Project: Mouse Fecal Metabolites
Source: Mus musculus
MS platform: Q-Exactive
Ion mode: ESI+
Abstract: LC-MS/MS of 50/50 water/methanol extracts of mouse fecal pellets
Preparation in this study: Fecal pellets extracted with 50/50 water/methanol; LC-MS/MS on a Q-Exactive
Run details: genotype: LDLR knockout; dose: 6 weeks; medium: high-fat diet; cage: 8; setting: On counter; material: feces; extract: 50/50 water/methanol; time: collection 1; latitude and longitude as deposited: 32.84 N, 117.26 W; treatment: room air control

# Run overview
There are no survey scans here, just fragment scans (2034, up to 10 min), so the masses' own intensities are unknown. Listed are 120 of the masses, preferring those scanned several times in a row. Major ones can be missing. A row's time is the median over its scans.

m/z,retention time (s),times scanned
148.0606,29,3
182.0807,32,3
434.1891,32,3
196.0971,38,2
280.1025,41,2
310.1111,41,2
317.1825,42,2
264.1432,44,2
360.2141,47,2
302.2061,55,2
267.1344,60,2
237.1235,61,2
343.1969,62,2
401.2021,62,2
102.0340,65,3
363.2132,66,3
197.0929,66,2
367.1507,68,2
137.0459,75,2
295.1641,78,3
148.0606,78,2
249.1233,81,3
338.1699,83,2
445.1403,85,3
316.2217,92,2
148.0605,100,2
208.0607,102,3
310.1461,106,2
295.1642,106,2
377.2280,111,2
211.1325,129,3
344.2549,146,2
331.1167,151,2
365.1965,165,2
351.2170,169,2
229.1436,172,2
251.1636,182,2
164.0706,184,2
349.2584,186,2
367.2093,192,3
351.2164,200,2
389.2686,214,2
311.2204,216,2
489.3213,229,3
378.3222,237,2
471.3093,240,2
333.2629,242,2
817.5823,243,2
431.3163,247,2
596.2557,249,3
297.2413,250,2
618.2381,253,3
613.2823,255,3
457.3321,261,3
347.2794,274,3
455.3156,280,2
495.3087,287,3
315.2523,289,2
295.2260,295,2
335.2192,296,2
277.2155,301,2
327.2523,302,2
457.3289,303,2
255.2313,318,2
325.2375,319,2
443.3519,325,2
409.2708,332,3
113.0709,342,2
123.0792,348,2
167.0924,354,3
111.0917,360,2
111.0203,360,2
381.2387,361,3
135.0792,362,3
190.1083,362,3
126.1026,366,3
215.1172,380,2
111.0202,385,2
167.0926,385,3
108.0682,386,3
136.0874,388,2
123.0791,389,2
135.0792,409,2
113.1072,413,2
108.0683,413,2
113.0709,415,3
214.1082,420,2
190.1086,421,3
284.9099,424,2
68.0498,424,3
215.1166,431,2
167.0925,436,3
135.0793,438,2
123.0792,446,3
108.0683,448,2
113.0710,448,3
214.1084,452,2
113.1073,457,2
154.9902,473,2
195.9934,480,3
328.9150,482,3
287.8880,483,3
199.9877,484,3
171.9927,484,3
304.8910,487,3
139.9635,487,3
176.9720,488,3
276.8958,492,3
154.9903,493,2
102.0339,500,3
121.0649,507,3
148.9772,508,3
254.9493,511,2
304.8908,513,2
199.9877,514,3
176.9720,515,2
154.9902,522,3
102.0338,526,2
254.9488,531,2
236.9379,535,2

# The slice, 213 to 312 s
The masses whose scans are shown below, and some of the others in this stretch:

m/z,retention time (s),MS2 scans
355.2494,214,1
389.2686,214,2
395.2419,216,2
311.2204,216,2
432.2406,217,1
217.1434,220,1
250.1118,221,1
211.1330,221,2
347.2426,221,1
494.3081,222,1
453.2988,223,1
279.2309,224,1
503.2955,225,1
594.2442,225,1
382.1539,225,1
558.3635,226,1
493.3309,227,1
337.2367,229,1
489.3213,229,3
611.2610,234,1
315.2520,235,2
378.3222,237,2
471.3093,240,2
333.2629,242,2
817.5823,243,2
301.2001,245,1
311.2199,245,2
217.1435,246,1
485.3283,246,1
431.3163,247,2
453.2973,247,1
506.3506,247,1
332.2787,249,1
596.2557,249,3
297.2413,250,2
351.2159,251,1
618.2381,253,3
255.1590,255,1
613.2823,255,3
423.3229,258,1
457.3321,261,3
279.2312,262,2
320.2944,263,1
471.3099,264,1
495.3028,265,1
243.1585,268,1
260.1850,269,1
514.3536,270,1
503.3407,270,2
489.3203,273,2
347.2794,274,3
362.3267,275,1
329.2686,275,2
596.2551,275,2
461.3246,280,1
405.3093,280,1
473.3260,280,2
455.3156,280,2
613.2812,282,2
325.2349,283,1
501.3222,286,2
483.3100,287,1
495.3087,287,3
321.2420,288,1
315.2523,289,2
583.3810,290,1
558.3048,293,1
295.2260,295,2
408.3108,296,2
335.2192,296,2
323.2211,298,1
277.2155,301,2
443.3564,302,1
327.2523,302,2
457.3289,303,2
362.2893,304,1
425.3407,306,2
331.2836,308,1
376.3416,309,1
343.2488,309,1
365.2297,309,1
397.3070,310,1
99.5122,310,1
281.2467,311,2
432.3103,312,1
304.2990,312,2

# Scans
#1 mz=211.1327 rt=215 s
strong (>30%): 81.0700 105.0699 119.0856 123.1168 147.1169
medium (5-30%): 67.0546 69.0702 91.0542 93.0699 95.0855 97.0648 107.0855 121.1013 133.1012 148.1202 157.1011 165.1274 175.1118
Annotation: A weak lead: FA 12:2;O2, C12H20O4, [M+H-H2O]+. Estimated probability 0.51.
Fragment ions: m/z 175.1118 C12H15O+ (loss of 2 H2O); m/z 165.1274 C11H17O+ (loss of CH2O2); m/z 157.1011 C12H13+ (loss of 3 H2O); m/z 147.1169 C11H15+ (loss of CH2O2 + H2O); m/z 133.1012 C10H13+ (loss of C2H6O3); m/z 123.1168 C9H15+ (loss of C3H4O3); m/z 121.1013 C9H13+ (loss of C3H6O3); m/z 119.0856 C9H11+ (loss of C3H8O3); m/z 107.0855 C8H11+; m/z 105.0699 C8H9+; m/z 97.0648 C6H9O+; m/z 95.0855 C7H11+; m/z 93.0699 C7H9+; m/z 91.0542 C7H7+; m/z 81.0700 C6H9+; m/z 69.0702 C5H9+; m/z 67.0546 C5H7+

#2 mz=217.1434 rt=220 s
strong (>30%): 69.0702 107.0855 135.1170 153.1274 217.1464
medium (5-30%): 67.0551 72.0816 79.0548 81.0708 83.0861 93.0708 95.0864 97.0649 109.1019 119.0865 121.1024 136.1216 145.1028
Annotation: Likely Undecanedioic acid, O=C(O)CCCCCCCCCC(=O)O (C11H20O4, [M+H]+). Estimated probability 0.84.
Candidates for C11H20O4 [M+H]+, with the chance of each: Undecanedioic acid, O=C(O)CCCCCCCCCC(=O)O 84%; none of these 16%
Fragment ions: m/z 153.1274 C10H17O+ (loss of CH2O2 + H2O); m/z 135.1170 C10H15+; m/z 121.1024 C9H13+; m/z 119.0865 C9H11+; m/z 109.1019 C8H13+; m/z 107.0855 C8H11+; m/z 97.0649 C6H9O+; m/z 95.0864 C7H11+; m/z 93.0708 C7H9+; m/z 83.0861 C6H11+; m/z 81.0708 C6H9+; m/z 79.0548 C6H7+; m/z 69.0702 C5H9+; m/z 67.0551 C5H7+

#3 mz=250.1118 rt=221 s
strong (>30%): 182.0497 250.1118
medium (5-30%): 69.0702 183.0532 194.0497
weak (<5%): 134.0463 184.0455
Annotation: Tentatively N-(3-methylbut-2-enyl)-2-methylsulfanyl-7H-purin-6-amine, CSc1nc(NCC=C(C)C)c2[nH]cnc2n1 (C11H15N5S, [M+H]+). Estimated probability 0.62.
Candidates for C11H15N5S [M+H]+, with the chance of each: N-(3-methylbut-2-enyl)-2-methylsulfanyl-7H-purin-6-amine, CSc1nc(NCC=C(C)C)c2[nH]cnc2n1 62%; none of these 38%
Fragment ions: m/z 250.1118 C11H16N5S+ (precursor); m/z 194.0497 C7H8N5S+ (loss of C4H8); m/z 182.0497 C6H8N5S+ (loss of C5H8); m/z 69.0702 C5H9+

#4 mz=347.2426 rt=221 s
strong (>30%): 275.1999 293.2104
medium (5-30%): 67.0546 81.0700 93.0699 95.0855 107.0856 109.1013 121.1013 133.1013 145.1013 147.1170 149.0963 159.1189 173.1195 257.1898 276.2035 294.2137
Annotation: Ion C18H35O6+, likely [M+H]+ of C18H34O6; structure open. Estimated probability 1.00. Class: Fatty Acyls.
Fragment ions: m/z 293.2104 C18H29O3+ (loss of 3 H2O); m/z 275.1999 C18H27O2+; m/z 257.1898 C18H25O+; m/z 149.0963 C10H13O+; m/z 147.1170 C11H15+; m/z 145.1013 C11H13+; m/z 133.1013 C10H13+; m/z 121.1013 C9H13+; m/z 109.1013 C8H13+; m/z 107.0856 C8H11+; m/z 95.0855 C7H11+; m/z 93.0699 C7H9+; m/z 81.0700 C6H9+; m/z 67.0546 C5H7+

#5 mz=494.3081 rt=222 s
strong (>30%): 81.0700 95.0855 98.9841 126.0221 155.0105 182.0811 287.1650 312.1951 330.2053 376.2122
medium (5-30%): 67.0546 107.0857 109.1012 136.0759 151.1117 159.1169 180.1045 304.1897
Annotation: Tentative composition C27H44NO7+. This scan alone may not settle the call. Estimated probability 0.67.
Fragment ions: m/z 376.2122 C21H30NO5+; m/z 330.2053 C20H28NO3+; m/z 304.1897 C18H26NO3+; m/z 287.1650 C18H23O3+; m/z 182.0811 C9H12NO3+; m/z 159.1169 C12H15+; m/z 151.1117 C10H15O+; m/z 136.0759 C8H10NO+; m/z 109.1012 C8H13+; m/z 107.0857 C8H11+; m/z 95.0855 C7H11+; m/z 81.0700 C6H9+; m/z 67.0546 C5H7+

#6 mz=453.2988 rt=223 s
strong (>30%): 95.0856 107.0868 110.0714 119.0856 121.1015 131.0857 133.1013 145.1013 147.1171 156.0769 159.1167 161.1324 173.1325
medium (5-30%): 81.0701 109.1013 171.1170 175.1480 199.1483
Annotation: By mass alone: 173.1325 C13H17+, 171.1170 C13H15+, 161.1324 C12H17+, 159.1167 C12H15+, 147.1171 C11H15+, 145.1013 C11H13+, 133.1013 C10H13+, 131.0857 C10H11+, 121.1015 C9H13+, 119.0856 C9H11+, 109.1013 C8H13+, 107.0868 C8H11+, 95.0856 C7H11+, 81.0701 C6H9+. No formula scored well. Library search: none.

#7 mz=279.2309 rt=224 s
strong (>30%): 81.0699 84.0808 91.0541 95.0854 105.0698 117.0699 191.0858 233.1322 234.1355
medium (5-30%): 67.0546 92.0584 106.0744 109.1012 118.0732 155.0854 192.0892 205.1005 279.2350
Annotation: By mass alone: 109.1012 C8H13+, 105.0698 C8H9+, 95.0854 C7H11+, 91.0541 C7H7+, 81.0699 C6H9+, 67.0546 C5H7+. Often a marker: 91.0541 (benzyl or tropylium); isomers are possible. No formula scored well. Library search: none.

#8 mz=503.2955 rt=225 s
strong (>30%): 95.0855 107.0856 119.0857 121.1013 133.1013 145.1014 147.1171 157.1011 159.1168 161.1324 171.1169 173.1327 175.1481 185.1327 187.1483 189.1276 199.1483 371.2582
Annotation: Tentative composition C29H43O7+. This scan alone may not settle the call. Estimated probability 0.84.
Fragment ions: m/z 371.2582 C24H35O3+; m/z 199.1483 C15H19+; m/z 189.1276 C13H17O+; m/z 187.1483 C14H19+; m/z 185.1327 C14H17+; m/z 175.1481 C13H19+; m/z 173.1327 C13H17+; m/z 171.1169 C13H15+; m/z 161.1324 C12H17+; m/z 159.1168 C12H15+; m/z 157.1011 C12H13+; m/z 147.1171 C11H15+; m/z 145.1014 C11H13+; m/z 133.1013 C10H13+; m/z 121.1013 C9H13+; m/z 119.0857 C9H11+; m/z 107.0856 C8H11+; m/z 95.0855 C7H11+

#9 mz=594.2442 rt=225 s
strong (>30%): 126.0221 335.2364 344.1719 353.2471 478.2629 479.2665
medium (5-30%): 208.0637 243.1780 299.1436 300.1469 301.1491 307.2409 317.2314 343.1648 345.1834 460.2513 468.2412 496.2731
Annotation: Ion C26H44NO10S2+, likely [M+H]+ of C26H43NO10S2; structure open. Estimated probability 0.77.
Fragment ions: m/z 496.2731 C26H42NO6S+ (loss of H2O4S); m/z 460.2513 C22H38NO9+; m/z 353.2471 C24H33O2+; m/z 335.2364 C24H31O+; m/z 307.2409 C23H31+; m/z 299.1436 C22H19O+; m/z 243.1780 C14H27OS+; m/z 208.0637 C7H14NO4S+; m/z 126.0221 C2H8NO3S+

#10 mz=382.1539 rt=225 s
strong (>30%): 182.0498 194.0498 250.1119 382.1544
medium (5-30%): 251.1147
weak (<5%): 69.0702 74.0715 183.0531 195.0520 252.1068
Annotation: Likely CSc1nc(NCC=C(C)C)c2ncn(C3OC(CO)C(O)C3O)c2n1 (C16H23N5O4S, [M+H]+). Estimated probability 0.75.
Candidates for C16H23N5O4S [M+H]+, with the chance of each: CSc1nc(NCC=C(C)C)c2ncn(C3OC(CO)C(O)C3O)c2n1 75%; none of these 25%
Fragment ions: m/z 382.1544 C16H24N5O4S+ (precursor); m/z 250.1119 C11H16N5S+

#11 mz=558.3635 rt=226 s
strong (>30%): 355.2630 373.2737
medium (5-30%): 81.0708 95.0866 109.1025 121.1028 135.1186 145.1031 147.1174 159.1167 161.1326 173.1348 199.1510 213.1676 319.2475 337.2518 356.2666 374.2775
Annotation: Ion C29H52NO9+, likely [M+NH4]+ of C29H48O9; structure open. Much of the strong signal is not assigned to this ion.

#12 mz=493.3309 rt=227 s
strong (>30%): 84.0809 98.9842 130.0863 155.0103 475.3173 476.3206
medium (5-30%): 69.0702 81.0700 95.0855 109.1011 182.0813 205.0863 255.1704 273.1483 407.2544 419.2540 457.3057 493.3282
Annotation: Ion C27H45N2O6+, likely [M+H]+ of C27H44N2O6; structure open. Estimated probability 0.74.
Fragment ions: m/z 493.3282 C27H45N2O6+ (precursor); m/z 475.3173 C27H43N2O5+ (loss of H2O); m/z 457.3057 C27H41N2O4+ (loss of 2 H2O); m/z 419.2540 C23H35N2O5+ (loss of C4H10O); m/z 407.2544 C22H35N2O5+ (loss of C5H10O); m/z 273.1483 C17H21O3+; m/z 255.1704 C13H23N2O3+; m/z 205.0863 C12H13O3+; m/z 182.0813 C9H12NO3+; m/z 130.0863 C6H12NO2+; m/z 109.1011 C8H13+; m/z 95.0855 C7H11+; m/z 84.0809 C5H10N+; m/z 81.0700 C6H9+; m/z 69.0702 C5H9+

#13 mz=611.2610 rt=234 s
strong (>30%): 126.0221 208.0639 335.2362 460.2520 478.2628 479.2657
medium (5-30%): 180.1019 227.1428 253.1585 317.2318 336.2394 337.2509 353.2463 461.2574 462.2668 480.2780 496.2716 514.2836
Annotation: Ion C26H47N2O10S2+, likely [M+NH4]+ of C26H43NO10S2; structure open. Estimated probability 0.81.
Fragment ions: m/z 514.2836 C26H44NO7S+ (loss of H3NO3S); m/z 462.2668 C22H40NO9+; m/z 227.1428 C16H19O+; m/z 208.0639 C7H14NO4S+; m/z 180.1019 C10H14NO2+; m/z 126.0221 C2H8NO3S+

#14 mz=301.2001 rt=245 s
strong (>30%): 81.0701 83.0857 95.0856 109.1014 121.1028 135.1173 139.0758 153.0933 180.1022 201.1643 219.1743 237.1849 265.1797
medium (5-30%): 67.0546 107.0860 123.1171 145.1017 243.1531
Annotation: Level 3: related to the [M+H]+ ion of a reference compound, O=C(O)CCCCCCCCCCC(=O)CCCCC(=O)O, with -CH2 (-14.0157 Da). Likely C16H28O5, observed as [M+H]+. The formula is firmer than the structure.
Fragment ions: m/z 265.1797 C16H25O3+ (loss of 2 H2O); m/z 237.1849 C15H25O2+ (loss of CH2O2 + H2O); m/z 219.1743 C15H23O+; m/z 201.1643 C15H21+; m/z 145.1017 C11H13+; m/z 135.1173 C10H15+; m/z 123.1171 C9H15+; m/z 109.1014 C8H13+; m/z 107.0860 C8H11+; m/z 95.0856 C7H11+; m/z 83.0857 C6H11+; m/z 81.0701 C6H9+; m/z 67.0546 C5H7+

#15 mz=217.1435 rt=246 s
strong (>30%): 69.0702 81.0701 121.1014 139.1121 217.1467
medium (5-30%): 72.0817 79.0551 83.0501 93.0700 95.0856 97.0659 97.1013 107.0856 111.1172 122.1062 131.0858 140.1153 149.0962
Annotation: Ion C11H21O4+, likely [M+H]+ of C11H20O4; structure open. Estimated probability 0.82.
Fragment ions: m/z 149.0962 C10H13O+; m/z 139.1121 C9H15O+ (loss of C2H6O3); m/z 131.0858 C10H11+; m/z 121.1014 C9H13+; m/z 111.1172 C8H15+; m/z 107.0856 C8H11+; m/z 97.1013 C7H13+; m/z 97.0659 C6H9O+; m/z 95.0856 C7H11+; m/z 93.0700 C7H9+; m/z 83.0501 C5H7O+; m/z 81.0701 C6H9+; m/z 79.0551 C6H7+; m/z 69.0702 C5H9+

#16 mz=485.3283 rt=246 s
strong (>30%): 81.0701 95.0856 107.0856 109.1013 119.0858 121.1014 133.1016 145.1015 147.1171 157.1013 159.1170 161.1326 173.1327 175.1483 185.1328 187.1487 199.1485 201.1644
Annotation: The ion is C30H45O5+. Estimated probability 1.00.
Fragment ions: m/z 201.1644 C15H21+; m/z 199.1485 C15H19+; m/z 187.1487 C14H19+; m/z 185.1328 C14H17+; m/z 175.1483 C13H19+; m/z 173.1327 C13H17+; m/z 161.1326 C12H17+; m/z 159.1170 C12H15+; m/z 157.1013 C12H13+; m/z 147.1171 C11H15+; m/z 145.1015 C11H13+; m/z 133.1016 C10H13+; m/z 121.1014 C9H13+; m/z 119.0858 C9H11+; m/z 109.1013 C8H13+; m/z 107.0856 C8H11+; m/z 95.0856 C7H11+; m/z 81.0701 C6H9+

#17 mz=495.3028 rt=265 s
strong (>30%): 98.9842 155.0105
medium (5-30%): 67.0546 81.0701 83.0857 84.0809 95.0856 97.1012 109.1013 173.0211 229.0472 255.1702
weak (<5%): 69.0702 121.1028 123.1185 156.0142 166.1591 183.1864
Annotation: By mass alone: 109.1013 C8H13+, 97.1012 C7H13+, 95.0856 C7H11+, 84.0809 C5H10N+, 83.0857 C6H11+, 81.0701 C6H9+, 67.0546 C5H7+. No formula scored well. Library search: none.

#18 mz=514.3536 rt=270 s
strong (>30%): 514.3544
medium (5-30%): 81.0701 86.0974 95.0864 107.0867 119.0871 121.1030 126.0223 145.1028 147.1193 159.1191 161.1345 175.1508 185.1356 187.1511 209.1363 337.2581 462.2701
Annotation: Tentative composition C31H48NO5+. This ion alone may not settle the call.

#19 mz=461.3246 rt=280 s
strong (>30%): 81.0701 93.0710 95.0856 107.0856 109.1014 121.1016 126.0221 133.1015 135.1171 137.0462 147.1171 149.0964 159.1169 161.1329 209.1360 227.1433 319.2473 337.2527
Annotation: By mass alone: 161.1329 C12H17+, 159.1169 C12H15+, 147.1171 C11H15+, 135.1171 C10H15+, 133.1015 C10H13+, 121.1016 C9H13+, 109.1014 C8H13+, 107.0856 C8H11+, 95.0856 C7H11+, 93.0710 C7H9+, 81.0701 C6H9+. No formula scored well. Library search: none.

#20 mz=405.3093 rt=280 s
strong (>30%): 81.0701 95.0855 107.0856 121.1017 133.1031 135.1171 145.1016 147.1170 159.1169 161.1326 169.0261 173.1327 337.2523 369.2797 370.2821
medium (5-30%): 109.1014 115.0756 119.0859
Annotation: Tentative composition C27H42NaO+. This ion alone may not settle the call. Estimated probability 0.52.
Fragment ions: m/z 173.1327 C13H17+; m/z 161.1326 C12H17+; m/z 159.1169 C12H15+; m/z 147.1170 C11H15+; m/z 145.1016 C11H13+; m/z 135.1171 C10H15+; m/z 121.1017 C9H13+; m/z 119.0859 C9H11+; m/z 109.1014 C8H13+; m/z 107.0856 C8H11+; m/z 95.0855 C7H11+; m/z 81.0701 C6H9+

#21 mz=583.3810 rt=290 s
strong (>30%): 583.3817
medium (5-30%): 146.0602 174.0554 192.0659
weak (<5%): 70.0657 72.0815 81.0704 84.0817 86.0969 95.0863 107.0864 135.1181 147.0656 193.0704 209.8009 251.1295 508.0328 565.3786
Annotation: The ion is C30H56NaO9+. This ion alone may not settle the call.

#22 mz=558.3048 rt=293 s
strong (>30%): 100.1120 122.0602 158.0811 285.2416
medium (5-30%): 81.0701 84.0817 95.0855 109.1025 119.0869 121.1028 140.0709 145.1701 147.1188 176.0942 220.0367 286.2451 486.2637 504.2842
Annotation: By mass alone: 145.1701 C8H21N2+, 119.0869 C9H11+, 109.1025 C8H13+, 100.1120 C6H14N+, 95.0855 C7H11+, 84.0817 C5H10N+, 81.0701 C6H9+. No formula scored well. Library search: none.

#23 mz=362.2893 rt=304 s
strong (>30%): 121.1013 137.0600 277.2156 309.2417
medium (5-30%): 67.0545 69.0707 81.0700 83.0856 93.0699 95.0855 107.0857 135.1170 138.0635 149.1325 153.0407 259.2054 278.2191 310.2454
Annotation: A weak lead: FA 18:1;O3 methyl ester, C19H36O5, [M+NH4]+. Estimated probability 0.67.
Fragment ions: m/z 309.2417 C19H33O3+ (loss of 2 H2O + NH3); m/z 277.2156 C18H29O2+; m/z 259.2054 C18H27O+; m/z 149.1325 C11H17+; m/z 137.0600 C8H9O2+; m/z 135.1170 C10H15+; m/z 121.1013 C9H13+; m/z 107.0857 C8H11+; m/z 95.0855 C7H11+; m/z 93.0699 C7H9+; m/z 83.0856 C6H11+; m/z 81.0700 C6H9+; m/z 69.0707 C5H9+; m/z 67.0545 C5H7+

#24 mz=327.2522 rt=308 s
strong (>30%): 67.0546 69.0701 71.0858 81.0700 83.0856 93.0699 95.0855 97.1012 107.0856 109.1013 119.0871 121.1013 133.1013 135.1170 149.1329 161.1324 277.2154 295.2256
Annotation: Comes out with scan 23, and together they fit one molecule, C19H36O5, as [M+NH4]+ there and [M+H-H2O]+ here. Without that clue: Neutral losses: CH4O to 295.2256. By mass alone: 149.1329 C11H17+, 135.1170 C10H15+, 121.1013 C9H13+, 109.1013 C8H13+, 107.0856 C8H11+, 97.1012 C7H13+, 95.0855 C7H11+, 93.0699 C7H9+, 83.0856 C6H11+, 81.0700 C6H9+, 71.0858 C5H11+, 69.0701 C5H9+, 67.0546 C5H7+. No formula scored well. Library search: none.

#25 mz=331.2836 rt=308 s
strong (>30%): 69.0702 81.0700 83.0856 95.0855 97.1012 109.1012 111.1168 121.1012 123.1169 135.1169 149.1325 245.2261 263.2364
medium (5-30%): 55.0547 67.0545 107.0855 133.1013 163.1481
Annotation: Ion C19H39O4+, likely [M+H]+ of C19H38O4; structure open. Estimated probability 1.00.
Candidates for C19H38O4 [M+H]+, with the chance of each: methyl 9,18-dihydroxyoctadecanoate, COC(=O)CCCCCCCC(O)CCCCCCCCCO 18%; methyl 10,18-dihydroxyoctadecanoate, COC(=O)CCCCCCCCC(O)CCCCCCCCO 16%; methyl 9,10-dihydroxyoctadecanoate, CCCCCCCCC(O)C(O)CCCCCCCC(=O)OC 4%; none of these 62%
Fragment ions: m/z 263.2364 C18H31O+; m/z 245.2261 C18H29+; m/z 163.1481 C12H19+; m/z 149.1325 C11H17+; m/z 135.1169 C10H15+; m/z 133.1013 C10H13+; m/z 123.1169 C9H15+; m/z 121.1012 C9H13+; m/z 111.1168 C8H15+; m/z 109.1012 C8H13+; m/z 107.0855 C8H11+; m/z 97.1012 C7H13+; m/z 95.0855 C7H11+; m/z 83.0856 C6H11+; m/z 81.0700 C6H9+; m/z 69.0702 C5H9+; m/z 67.0545 C5H7+; m/z 55.0547 C4H7+

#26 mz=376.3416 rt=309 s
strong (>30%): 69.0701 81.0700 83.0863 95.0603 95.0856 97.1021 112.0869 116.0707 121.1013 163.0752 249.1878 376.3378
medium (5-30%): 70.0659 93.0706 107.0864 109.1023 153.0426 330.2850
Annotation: By mass alone: 121.1013 C9H13+, 116.0707 C5H10NO2+, 109.1023 C8H13+, 107.0864 C8H11+, 97.1021 C7H13+, 95.0856 C7H11+, 95.0603 C5H7N2+, 93.0706 C7H9+, 83.0863 C6H11+, 81.0700 C6H9+, 70.0659 C4H8N+, 69.0701 C5H9+. Often a marker: 70.0659 (proline immonium); isomers are possible. No formula scored well. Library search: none.

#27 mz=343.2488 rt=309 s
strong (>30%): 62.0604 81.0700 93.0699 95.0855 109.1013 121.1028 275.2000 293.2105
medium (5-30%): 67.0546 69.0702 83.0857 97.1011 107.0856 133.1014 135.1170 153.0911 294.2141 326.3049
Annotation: Ion C19H35O5+, likely [M+H]+ of C19H34O5; structure open. Estimated probability 0.89.
Candidates for C19H34O5 [M+H]+, with the chance of each: 13-Hydroxy-9-methoxy-10-oxo-11-octadecenoic acid, CCCCCC(O)C=CC(=O)C(CCCCCCCC(=O)O)OC 9%; none of these 91%
Fragment ions: m/z 293.2105 C18H29O3+; m/z 275.2000 C18H27O2+; m/z 153.0911 C9H13O2+; m/z 135.1170 C10H15+; m/z 133.1014 C10H13+; m/z 109.1013 C8H13+; m/z 107.0856 C8H11+; m/z 97.1011 C7H13+; m/z 95.0855 C7H11+; m/z 93.0699 C7H9+; m/z 83.0857 C6H11+; m/z 81.0700 C6H9+; m/z 69.0702 C5H9+; m/z 67.0546 C5H7+

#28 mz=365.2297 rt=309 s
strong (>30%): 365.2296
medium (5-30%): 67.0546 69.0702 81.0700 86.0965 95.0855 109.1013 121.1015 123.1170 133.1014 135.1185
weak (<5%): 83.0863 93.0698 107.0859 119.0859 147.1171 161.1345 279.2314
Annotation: Appears at about the same time as scan 27, and the two masses fit one molecule, C19H34O5, as [M+H]+ there and [M+Na]+ here. Going by this scan only: Neutral losses: C3H2O3 to 279.2314. By mass alone: 147.1171 C11H15+, 133.1014 C10H13+, 123.1170 C9H15+, 121.1015 C9H13+, 119.0859 C9H11+, 109.1013 C8H13+, 107.0859 C8H11+, 95.0855 C7H11+, 93.0698 C7H9+, 86.0965 C5H12N+, 83.0863 C6H11+, 81.0700 C6H9+, 69.0702 C5H9+, 67.0546 C5H7+. Often a marker: 86.0965 (leucine or isoleucine immonium); isomers are possible. No formula scored well. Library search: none.

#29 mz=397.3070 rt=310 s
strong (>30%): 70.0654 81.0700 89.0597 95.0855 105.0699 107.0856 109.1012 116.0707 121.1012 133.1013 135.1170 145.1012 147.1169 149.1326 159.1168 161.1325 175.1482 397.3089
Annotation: By mass alone: 161.1325 C12H17+, 159.1168 C12H15+, 149.1326 C11H17+, 147.1169 C11H15+, 145.1012 C11H13+, 135.1170 C10H15+, 133.1013 C10H13+, 121.1012 C9H13+, 116.0707 C5H10NO2+, 109.1012 C8H13+, 107.0856 C8H11+, 105.0699 C8H9+, 95.0855 C7H11+, 89.0597 C4H9O2+, 81.0700 C6H9+, 70.0654 C4H8N+. Often a marker: 89.0597 (polyethylene glycol unit), 70.0654 (proline immonium); isomers are possible. No formula scored well. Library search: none.

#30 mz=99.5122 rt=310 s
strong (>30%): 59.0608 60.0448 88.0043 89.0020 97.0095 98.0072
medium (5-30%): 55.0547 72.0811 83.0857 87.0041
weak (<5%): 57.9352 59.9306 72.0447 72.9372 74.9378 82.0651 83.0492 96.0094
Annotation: No formula scored well. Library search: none.

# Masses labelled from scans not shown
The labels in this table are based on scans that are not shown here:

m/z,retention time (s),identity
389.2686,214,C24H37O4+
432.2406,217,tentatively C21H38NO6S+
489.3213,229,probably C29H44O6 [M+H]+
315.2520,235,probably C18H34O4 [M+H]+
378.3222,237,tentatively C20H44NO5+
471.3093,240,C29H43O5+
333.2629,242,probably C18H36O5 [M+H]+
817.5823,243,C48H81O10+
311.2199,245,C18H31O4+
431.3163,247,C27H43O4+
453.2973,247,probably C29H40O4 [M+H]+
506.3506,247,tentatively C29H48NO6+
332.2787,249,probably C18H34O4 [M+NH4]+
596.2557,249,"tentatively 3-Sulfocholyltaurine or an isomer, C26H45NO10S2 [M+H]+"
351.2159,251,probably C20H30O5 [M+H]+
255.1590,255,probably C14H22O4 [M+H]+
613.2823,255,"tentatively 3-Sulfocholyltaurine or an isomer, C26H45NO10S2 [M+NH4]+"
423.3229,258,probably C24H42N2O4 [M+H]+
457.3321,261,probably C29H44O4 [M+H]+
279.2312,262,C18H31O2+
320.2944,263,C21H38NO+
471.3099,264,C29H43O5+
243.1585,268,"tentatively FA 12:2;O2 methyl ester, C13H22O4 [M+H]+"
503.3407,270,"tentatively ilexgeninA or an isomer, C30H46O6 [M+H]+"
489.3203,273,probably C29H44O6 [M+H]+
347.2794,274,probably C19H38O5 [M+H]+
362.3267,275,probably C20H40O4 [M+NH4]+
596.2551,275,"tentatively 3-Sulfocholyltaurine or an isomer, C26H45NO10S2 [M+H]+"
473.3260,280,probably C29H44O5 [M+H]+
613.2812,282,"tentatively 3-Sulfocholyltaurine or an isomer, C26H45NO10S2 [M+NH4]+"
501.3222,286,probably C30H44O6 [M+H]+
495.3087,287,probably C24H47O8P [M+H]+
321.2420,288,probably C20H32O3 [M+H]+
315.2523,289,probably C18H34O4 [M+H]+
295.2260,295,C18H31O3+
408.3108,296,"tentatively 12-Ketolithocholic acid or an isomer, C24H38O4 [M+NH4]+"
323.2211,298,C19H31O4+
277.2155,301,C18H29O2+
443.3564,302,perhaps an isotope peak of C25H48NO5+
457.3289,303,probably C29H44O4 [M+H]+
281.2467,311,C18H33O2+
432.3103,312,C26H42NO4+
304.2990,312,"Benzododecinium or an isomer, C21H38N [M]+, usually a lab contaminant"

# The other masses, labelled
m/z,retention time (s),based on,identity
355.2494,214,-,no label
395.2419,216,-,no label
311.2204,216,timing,probably [M+H-2H2O]+ of the molecule that gives 347.2426 (C18H34O6)
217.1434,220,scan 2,"likely Undecanedioic acid, C11H20O4 [M+H]+"
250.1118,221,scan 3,"tentatively N-(3-methylbut-2-enyl)-2-methylsulfanyl-7H-purin-6-amine, C11H15N5S [M+H]+"
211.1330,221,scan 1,"tentatively FA 12:2;O2, C12H20O4 [M+H-H2O]+"
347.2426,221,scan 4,probably C18H34O6 [M+H]+
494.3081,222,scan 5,tentatively C27H44NO7+
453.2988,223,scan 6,no label
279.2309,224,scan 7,no label
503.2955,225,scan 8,tentatively C29H43O7+
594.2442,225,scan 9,probably C26H43NO10S2 [M+H]+
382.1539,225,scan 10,"likely CSc1nc(NCC=C(C)C)c2ncn(C3OC(CO)C(O)C3O)c2n1, C16H23N5O4S [M+H]+"
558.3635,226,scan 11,probably C29H48O9 [M+NH4]+ (the spectrum may be mixed)
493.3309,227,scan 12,probably C27H44N2O6 [M+H]+
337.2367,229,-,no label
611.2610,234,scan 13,probably C26H43NO10S2 [M+NH4]+
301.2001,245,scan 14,probably C16H28O5 [M+H]+
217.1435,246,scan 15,probably C11H20O4 [M+H]+
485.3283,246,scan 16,C30H45O5+
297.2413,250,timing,probably [M+H-H2O]+ of the molecule that gives 332.2787 (C18H34O4)
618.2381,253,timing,probably [M+Na]+ of the molecule that gives 596.2557 (tentatively 3-Sulfocholyltaurine or an isomer)
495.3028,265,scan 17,no label
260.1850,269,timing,probably [M+NH4]+ of the molecule that gives 243.1585 (tentatively FA 12:2;O2 methyl ester)
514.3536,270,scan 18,tentatively C31H48NO5+
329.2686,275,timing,probably [M+H-H2O]+ of the molecule that gives 347.2794 (C19H38O5)
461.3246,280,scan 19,no label
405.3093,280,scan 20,tentatively C27H42NaO+
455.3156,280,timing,probably [M+H-H2O]+ of the molecule that gives 473.3260 (C29H44O5)
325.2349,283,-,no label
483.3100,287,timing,probably [M+H-H2O]+ of the molecule that gives 501.3222 (C30H44O6)
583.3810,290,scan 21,probably C30H56NaO9+
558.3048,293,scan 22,no label
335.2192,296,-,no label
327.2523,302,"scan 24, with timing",probably [M+H-H2O]+ of the molecule that gives 362.2893 (tentatively FA 18:1;O3 methyl ester)
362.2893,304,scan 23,"tentatively FA 18:1;O3 methyl ester, C19H36O5 [M+NH4]+"
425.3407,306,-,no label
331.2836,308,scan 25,probably C19H38O4 [M+H]+
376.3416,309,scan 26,no label
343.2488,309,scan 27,probably C19H34O5 [M+H]+
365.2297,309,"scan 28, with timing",probably [M+Na]+ of the molecule that gives 343.2488 (C19H34O5)
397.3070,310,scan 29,no label
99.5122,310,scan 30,no label

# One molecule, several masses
- At 221 s, 2 masses probably come from one molecule, C18H34O6: 347.2426 [M+H]+ and 311.2204 [M+H-2H2O]+.
- At 249 s, 2 masses probably come from one molecule, C18H34O4: 332.2787 [M+NH4]+ and 297.2413 [M+H-H2O]+.
- At 249 s, 2 masses probably come from one molecule, tentatively 3-Sulfocholyltaurine or an isomer (C26H45NO10S2): 596.2557 [M+H]+ and 618.2381 [M+Na]+.
- At 268 s, 2 masses probably come from one molecule, tentatively FA 12:2;O2 methyl ester (C13H22O4): 243.1585 [M+H]+ and 260.1850 [M+NH4]+.
- At 274 s, 2 masses probably come from one molecule, C19H38O5: 347.2794 [M+H]+ and 329.2686 [M+H-H2O]+.
- At 280 s, 2 masses probably come from one molecule, C29H44O5: 473.3260 [M+H]+ and 455.3156 [M+H-H2O]+.
- At 286 s, 2 masses probably come from one molecule, C30H44O6: 501.3222 [M+H]+ and 483.3100 [M+H-H2O]+.
- At 304 s, 2 masses probably come from one molecule, tentatively FA 18:1;O3 methyl ester (C19H36O5): 362.2893 [M+NH4]+ and 327.2523 [M+H-H2O]+.
- At 309 s, 2 masses probably come from one molecule, C19H34O5: 343.2488 [M+H]+ and 365.2297 [M+Na]+.